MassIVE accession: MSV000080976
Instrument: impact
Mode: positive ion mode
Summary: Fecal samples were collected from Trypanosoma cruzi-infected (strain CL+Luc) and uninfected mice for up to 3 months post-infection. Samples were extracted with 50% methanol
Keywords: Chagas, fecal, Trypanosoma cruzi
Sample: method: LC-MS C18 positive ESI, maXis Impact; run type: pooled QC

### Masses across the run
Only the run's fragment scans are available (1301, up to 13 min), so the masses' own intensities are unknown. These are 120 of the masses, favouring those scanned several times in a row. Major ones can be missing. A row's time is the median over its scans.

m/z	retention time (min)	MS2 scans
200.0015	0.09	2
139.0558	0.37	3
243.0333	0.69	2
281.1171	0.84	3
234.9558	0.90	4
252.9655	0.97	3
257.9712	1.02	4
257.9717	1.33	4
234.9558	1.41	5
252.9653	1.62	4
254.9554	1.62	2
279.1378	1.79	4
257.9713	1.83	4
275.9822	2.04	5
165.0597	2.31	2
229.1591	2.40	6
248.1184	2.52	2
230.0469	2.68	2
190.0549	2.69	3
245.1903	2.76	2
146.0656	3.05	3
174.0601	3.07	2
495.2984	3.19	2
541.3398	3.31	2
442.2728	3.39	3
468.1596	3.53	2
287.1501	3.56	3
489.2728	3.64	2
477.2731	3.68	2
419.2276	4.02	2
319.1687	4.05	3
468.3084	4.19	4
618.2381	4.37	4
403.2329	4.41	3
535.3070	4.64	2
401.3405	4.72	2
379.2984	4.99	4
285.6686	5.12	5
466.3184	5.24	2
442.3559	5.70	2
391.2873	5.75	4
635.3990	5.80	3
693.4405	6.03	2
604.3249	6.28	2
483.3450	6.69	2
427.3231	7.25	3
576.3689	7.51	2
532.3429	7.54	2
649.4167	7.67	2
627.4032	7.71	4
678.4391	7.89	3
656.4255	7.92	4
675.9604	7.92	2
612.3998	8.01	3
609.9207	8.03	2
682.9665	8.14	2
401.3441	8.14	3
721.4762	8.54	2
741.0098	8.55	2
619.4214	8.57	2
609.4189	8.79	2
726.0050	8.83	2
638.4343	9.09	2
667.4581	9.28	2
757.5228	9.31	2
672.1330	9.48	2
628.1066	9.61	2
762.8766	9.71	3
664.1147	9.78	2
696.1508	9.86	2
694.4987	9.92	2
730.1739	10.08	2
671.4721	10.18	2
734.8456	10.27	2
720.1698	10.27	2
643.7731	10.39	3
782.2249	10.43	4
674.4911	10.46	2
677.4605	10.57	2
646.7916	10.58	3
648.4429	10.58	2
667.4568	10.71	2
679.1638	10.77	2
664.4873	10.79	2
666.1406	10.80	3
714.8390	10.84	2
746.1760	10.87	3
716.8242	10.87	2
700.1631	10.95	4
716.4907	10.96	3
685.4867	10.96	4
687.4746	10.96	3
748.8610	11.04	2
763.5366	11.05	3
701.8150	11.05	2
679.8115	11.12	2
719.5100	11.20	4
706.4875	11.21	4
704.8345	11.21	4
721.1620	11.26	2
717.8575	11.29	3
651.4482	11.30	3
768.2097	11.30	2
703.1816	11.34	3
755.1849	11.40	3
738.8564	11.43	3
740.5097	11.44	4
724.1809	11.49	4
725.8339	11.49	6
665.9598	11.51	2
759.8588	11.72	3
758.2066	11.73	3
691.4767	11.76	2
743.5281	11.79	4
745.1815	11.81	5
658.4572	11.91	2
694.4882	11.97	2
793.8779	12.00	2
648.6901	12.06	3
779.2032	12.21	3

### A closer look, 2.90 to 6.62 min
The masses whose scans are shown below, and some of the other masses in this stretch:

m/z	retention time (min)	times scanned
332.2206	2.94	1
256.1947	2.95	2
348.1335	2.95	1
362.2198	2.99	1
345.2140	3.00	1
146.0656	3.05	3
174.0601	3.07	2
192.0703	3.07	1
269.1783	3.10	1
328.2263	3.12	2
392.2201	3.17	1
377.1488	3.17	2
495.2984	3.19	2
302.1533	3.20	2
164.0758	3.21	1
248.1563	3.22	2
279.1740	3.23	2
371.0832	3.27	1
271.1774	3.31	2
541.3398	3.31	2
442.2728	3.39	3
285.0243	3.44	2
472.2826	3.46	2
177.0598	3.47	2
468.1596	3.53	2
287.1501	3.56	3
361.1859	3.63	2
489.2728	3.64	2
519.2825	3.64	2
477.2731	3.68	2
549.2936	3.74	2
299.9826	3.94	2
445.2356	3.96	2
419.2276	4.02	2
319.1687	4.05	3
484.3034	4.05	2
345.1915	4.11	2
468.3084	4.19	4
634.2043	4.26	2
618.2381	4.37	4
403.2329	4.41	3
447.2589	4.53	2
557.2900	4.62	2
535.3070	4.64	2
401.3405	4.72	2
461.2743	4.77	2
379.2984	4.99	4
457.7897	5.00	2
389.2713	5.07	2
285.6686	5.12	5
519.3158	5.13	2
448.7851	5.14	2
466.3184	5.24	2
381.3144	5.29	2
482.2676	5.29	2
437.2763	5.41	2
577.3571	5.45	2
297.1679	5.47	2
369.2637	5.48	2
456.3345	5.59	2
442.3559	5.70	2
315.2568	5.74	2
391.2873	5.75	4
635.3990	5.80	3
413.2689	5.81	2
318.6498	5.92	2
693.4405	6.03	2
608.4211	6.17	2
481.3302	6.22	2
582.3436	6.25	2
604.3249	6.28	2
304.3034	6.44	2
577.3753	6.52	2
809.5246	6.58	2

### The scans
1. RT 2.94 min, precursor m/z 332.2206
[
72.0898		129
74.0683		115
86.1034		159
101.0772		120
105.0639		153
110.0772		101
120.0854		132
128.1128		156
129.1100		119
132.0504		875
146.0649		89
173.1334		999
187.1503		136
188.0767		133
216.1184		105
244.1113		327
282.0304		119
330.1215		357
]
Likely formula C15H29N3O5 ([M+H]+, ion C15H30N3O5+). Some main peaks are unassigned, so the spectrum may be mixed.

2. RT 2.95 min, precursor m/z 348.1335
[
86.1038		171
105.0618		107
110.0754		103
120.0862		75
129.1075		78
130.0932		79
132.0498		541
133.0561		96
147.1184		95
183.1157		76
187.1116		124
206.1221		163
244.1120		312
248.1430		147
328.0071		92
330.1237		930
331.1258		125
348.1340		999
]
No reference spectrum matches. Formula: undetermined. Neutral losses: H2O to 330.1237. Low-mass fragments fit 147.1184 C11H15+.

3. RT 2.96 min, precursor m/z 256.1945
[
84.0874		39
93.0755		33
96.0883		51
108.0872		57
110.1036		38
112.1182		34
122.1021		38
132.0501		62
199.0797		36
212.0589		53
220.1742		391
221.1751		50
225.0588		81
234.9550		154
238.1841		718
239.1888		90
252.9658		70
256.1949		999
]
Ion formula probably C14H26NO3+. This scan alone may not settle the call.

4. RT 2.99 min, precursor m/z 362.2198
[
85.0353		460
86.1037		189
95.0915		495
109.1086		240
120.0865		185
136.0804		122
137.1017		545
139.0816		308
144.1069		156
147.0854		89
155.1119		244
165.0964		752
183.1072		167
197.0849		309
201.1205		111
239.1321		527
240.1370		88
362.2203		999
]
Ion formula probably C17H32NO7+. Some main peaks are unassigned, so the spectrum may be mixed.

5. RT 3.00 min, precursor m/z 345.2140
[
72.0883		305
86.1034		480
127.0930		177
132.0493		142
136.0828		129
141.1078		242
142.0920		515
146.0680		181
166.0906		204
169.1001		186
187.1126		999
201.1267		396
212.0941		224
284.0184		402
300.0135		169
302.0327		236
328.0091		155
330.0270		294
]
The ion is C15H29N4O5+. This scan alone may not settle the call. Some main peaks are unassigned, so the spectrum may be mixed.

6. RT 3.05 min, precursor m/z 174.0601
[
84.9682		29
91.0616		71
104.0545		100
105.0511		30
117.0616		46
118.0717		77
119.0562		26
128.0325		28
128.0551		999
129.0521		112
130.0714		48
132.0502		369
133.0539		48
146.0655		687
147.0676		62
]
Ion formula probably C7H12NO2S+. Another ion of the same compound would help confirm this. Confidence 0.85.
Peaks:
- 104.0545: C4H10NS+
- 128.0551: C6H10NS+
- 146.0655: C6H12NOS+

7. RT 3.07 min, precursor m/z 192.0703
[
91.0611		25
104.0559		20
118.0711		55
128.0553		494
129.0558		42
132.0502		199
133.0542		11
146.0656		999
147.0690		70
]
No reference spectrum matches. Formula: undetermined. Neutral losses: CH2O2 to 146.0656, C2H4O2 to 132.0502, CH2O2 + H2O to 128.0553.

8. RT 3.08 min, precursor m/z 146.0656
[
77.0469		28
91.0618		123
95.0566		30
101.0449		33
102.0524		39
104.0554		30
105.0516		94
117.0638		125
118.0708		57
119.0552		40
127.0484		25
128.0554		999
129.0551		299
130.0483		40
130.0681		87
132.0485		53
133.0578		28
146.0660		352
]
Ion formula probably C6H12NOS+. This scan alone may not settle the call.

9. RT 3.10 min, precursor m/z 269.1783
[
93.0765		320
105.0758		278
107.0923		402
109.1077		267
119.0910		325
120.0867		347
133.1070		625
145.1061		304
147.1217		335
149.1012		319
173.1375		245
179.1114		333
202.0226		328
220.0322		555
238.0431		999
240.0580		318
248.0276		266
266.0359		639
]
Ion formula probably C15H25O4+. This scan alone may not settle the call. Some main peaks are unassigned, so the spectrum may be mixed.

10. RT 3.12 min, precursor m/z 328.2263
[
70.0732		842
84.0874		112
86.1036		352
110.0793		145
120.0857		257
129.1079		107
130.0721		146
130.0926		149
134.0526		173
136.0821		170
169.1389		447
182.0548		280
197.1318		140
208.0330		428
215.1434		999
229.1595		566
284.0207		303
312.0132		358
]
Ion formula probably C16H30N3O4+. This scan alone may not settle the call. Some main peaks are unassigned, so the spectrum may be mixed.

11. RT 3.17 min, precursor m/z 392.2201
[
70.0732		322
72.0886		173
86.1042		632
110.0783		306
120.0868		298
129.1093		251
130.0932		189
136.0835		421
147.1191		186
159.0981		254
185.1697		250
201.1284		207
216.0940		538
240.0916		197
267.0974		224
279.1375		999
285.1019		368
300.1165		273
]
Ion formula probably C20H30N3O5+. This scan alone may not settle the call.

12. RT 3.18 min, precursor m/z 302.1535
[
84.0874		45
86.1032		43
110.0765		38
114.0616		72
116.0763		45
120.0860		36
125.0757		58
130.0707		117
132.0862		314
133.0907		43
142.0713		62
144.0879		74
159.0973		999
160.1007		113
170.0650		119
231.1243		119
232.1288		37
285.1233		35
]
Ion formula probably C16H20N3O3+. This scan alone may not settle the call. Some main peaks are unassigned, so the spectrum may be mixed.

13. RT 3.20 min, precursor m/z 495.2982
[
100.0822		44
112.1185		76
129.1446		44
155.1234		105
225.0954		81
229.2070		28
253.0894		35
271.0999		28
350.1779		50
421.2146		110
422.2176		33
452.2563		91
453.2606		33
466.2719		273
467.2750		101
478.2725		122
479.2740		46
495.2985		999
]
Likely formula C28H38N4O4 ([M+H]+, ion C28H39N4O4+). Confidence 0.77.
Chance of each structure for C28H38N4O4 [M+H]+:
- O=C1CC2NCCCNCCCCN(CCCN1)C(=O)CCc1ccc(O)c(c1)Oc1ccc2cc1 (in silico) (17%)
- not listed (83%)
Peaks:
- 253.0894: C16H13O3+
- 350.1779: C22H24NO3+
- 421.2146: C25H29N2O4+
- 452.2563: C26H34N3O4+
- 466.2719: C27H36N3O4+
- 478.2725: C28H36N3O4+
- 495.2985: precursor

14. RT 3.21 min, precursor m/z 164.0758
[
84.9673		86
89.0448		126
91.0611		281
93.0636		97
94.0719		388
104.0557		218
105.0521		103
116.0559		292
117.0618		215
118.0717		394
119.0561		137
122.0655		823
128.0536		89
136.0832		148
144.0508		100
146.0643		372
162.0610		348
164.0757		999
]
Ion formula probably C6H14NO2S+. This scan alone may not settle the call.

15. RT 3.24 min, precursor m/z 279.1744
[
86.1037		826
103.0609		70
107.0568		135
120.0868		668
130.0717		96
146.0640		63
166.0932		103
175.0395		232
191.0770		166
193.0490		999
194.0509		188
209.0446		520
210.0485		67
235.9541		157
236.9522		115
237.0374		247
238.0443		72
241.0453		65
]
Ion formula probably C15H23N2O3+. This scan alone may not settle the call. Some main peaks are unassigned, so the spectrum may be mixed.

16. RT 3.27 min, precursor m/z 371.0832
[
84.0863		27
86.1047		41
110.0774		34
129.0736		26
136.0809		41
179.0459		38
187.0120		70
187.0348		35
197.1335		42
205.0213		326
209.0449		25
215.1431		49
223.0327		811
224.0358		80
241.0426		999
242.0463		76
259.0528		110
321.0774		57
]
Reads as metal adduct ion. This scan alone may not settle the call. Confidence 0.70.

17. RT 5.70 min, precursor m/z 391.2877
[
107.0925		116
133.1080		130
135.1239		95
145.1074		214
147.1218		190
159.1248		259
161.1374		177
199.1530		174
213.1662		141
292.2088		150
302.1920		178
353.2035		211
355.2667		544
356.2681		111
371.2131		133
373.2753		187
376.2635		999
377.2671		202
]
The ion is C24H39O4+.

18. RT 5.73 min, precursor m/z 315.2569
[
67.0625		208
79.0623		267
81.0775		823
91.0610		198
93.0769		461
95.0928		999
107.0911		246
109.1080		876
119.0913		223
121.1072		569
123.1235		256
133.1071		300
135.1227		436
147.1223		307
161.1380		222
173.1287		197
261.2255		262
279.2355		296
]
Likely formula C18H34O4 ([M+H]+, ion C18H35O4+). Some main peaks are unassigned, so the spectrum may be mixed.

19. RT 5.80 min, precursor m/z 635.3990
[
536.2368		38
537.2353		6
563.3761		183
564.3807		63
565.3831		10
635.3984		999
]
Likely formula C30H60O12 ([M+Na]+, ion C30H60NaO12+). Another ion of the same compound would help confirm this. Confidence 0.77.
Peaks:
- 563.3761: C27H56NaO10+
- 635.3984: precursor

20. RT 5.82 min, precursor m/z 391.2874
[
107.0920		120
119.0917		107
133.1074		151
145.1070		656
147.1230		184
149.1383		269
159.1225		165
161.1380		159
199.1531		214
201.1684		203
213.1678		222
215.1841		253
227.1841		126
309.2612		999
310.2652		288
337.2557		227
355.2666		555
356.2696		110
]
The ion is C24H39O4+. This scan alone may not settle the call. Some main peaks are unassigned, so the spectrum may be mixed.

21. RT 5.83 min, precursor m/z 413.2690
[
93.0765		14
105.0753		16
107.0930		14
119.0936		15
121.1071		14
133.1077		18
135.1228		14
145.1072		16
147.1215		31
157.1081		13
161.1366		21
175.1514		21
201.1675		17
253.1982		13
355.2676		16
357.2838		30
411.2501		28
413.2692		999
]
Ion formula probably C24H38NaO4+.

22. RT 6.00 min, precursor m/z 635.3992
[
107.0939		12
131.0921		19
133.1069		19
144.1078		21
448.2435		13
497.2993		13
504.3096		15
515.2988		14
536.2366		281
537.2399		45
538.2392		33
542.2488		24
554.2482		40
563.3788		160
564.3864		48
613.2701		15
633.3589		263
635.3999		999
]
Ion formula probably C30H60NaO12+. Another ion of the same compound would help confirm this.

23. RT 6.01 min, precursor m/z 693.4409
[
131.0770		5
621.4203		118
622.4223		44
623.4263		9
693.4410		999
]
Likely formula C33H66O13 ([M+Na]+, ion C33H66NaO13+). Another ion of the same compound would help confirm this. Confidence 0.83.

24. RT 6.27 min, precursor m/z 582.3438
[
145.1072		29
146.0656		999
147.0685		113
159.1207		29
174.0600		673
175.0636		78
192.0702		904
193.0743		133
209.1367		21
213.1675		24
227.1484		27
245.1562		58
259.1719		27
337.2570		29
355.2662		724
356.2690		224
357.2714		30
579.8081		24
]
The ion is C34H48NO7+. This scan alone may not settle the call.

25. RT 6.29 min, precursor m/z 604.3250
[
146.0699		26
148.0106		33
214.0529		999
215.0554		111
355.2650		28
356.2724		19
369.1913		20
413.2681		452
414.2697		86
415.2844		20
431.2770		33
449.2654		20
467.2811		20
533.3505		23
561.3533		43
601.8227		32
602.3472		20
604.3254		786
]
Ion formula probably C34H47NNaO7+. Confidence 0.64.
Chance of each structure for C34H47NO7 [M+Na]+:
- CC(CCC(=O)O)C1CCC2C3C(O)CC4CC(OC(=O)CC5C(=O)Nc6ccccc65)CCC4(C)C3CC(O)C12C (in silico) (23%)
- not listed (77%)
Peaks:
- 214.0529: C12H8NO3+
- 604.3254: precursor

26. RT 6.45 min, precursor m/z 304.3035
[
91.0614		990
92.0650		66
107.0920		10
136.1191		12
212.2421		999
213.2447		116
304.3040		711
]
Ion formula probably C21H38N+. This scan alone may not settle the call. Some main peaks are unassigned, so the spectrum may be mixed.

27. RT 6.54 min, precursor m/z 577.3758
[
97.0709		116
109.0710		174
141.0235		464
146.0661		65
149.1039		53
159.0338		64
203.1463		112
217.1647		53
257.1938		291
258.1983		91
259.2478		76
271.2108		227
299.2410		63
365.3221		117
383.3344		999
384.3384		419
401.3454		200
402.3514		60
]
Likely formula C33H52O8 ([M+H]+, ion C33H53O8+). Confidence 0.86.
Peaks:
- 257.1938: C18H25O+
- 299.2410: C21H31O+
- 365.3221: C27H41+
- 383.3344: C27H43O+
- 401.3454: C27H45O2+

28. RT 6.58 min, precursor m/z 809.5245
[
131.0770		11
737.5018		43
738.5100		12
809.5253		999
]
Ion formula probably C39H78NaO15+. Another ion of the same compound would help confirm this. Confidence 0.74.
Peaks:
- 737.5018: C36H74NaO13+
- 809.5253: precursor

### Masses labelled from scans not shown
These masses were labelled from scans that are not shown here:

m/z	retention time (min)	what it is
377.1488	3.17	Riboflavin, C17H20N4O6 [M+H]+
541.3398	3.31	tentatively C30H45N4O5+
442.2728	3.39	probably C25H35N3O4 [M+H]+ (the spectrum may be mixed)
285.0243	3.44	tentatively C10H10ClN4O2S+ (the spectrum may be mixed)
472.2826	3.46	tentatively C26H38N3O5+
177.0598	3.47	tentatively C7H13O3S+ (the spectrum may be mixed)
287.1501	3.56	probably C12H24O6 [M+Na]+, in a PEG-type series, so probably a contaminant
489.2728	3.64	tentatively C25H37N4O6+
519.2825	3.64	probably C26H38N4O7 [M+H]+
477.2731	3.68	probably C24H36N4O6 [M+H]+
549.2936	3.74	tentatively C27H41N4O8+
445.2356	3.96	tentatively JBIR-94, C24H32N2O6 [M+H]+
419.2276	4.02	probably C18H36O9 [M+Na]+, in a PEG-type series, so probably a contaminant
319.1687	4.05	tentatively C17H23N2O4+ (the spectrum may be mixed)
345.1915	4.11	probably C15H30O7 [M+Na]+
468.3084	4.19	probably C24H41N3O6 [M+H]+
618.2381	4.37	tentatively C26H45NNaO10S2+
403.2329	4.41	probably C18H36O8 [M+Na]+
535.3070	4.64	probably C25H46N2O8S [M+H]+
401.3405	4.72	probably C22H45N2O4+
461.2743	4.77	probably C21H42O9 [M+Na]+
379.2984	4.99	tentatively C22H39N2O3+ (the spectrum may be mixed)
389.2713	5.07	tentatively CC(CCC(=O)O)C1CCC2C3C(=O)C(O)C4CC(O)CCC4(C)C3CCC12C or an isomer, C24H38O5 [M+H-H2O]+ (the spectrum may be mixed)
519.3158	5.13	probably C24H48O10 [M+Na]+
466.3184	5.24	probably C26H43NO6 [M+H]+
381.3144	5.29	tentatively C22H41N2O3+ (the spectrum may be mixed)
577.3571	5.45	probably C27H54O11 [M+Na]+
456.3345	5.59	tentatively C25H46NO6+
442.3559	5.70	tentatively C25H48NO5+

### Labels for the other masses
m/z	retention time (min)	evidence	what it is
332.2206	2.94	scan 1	probably C15H29N3O5 [M+H]+ (the spectrum may be mixed)
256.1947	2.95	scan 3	tentatively C14H26NO3+
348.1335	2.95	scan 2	not assigned
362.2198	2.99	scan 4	tentatively C17H32NO7+ (the spectrum may be mixed)
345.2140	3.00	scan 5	probably C15H29N4O5+ (the spectrum may be mixed)
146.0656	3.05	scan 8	tentatively C6H12NOS+
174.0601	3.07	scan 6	tentatively C7H12NO2S+
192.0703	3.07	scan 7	not assigned
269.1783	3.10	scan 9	tentatively C15H25O4+ (the spectrum may be mixed)
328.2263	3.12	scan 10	tentatively C16H30N3O4+ (the spectrum may be mixed)
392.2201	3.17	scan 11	tentatively C20H30N3O5+
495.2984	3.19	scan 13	probably C28H38N4O4 [M+H]+
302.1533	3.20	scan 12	tentatively C16H20N3O3+ (the spectrum may be mixed)
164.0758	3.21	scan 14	tentatively C6H14NO2S+
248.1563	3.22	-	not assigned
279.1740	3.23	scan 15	tentatively C15H23N2O3+ (the spectrum may be mixed)
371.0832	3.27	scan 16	probably a metal adduct ion
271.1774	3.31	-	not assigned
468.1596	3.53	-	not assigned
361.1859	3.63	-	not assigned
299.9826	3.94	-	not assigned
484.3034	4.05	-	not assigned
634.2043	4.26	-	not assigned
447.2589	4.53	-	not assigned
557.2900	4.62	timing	probably [M+Na]+ of the molecule that gives 535.3070 (C25H46N2O8S)
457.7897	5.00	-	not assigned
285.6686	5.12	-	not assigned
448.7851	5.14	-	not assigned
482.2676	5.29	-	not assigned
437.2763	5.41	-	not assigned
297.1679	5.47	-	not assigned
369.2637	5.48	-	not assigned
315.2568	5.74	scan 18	probably C18H34O4 [M+H]+ (the spectrum may be mixed)
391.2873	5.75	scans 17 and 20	probably C24H39O4+
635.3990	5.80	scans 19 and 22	probably C30H60O12 [M+Na]+
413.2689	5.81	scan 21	tentatively C24H38NaO4+
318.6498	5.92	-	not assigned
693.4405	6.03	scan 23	probably C33H66O13 [M+Na]+
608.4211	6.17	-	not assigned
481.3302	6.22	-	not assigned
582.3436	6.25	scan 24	probably C34H48NO7+
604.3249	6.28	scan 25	tentatively C34H47NNaO7+
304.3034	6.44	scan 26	tentatively C21H38N+ (the spectrum may be mixed)
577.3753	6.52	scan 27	probably C33H52O8 [M+H]+
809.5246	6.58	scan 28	tentatively C39H78NaO15+

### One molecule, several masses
- At 4.64 min, 2 masses probably come from one molecule, C25H46N2O8S: 535.3070 [M+H]+ and 557.2900 [M+Na]+.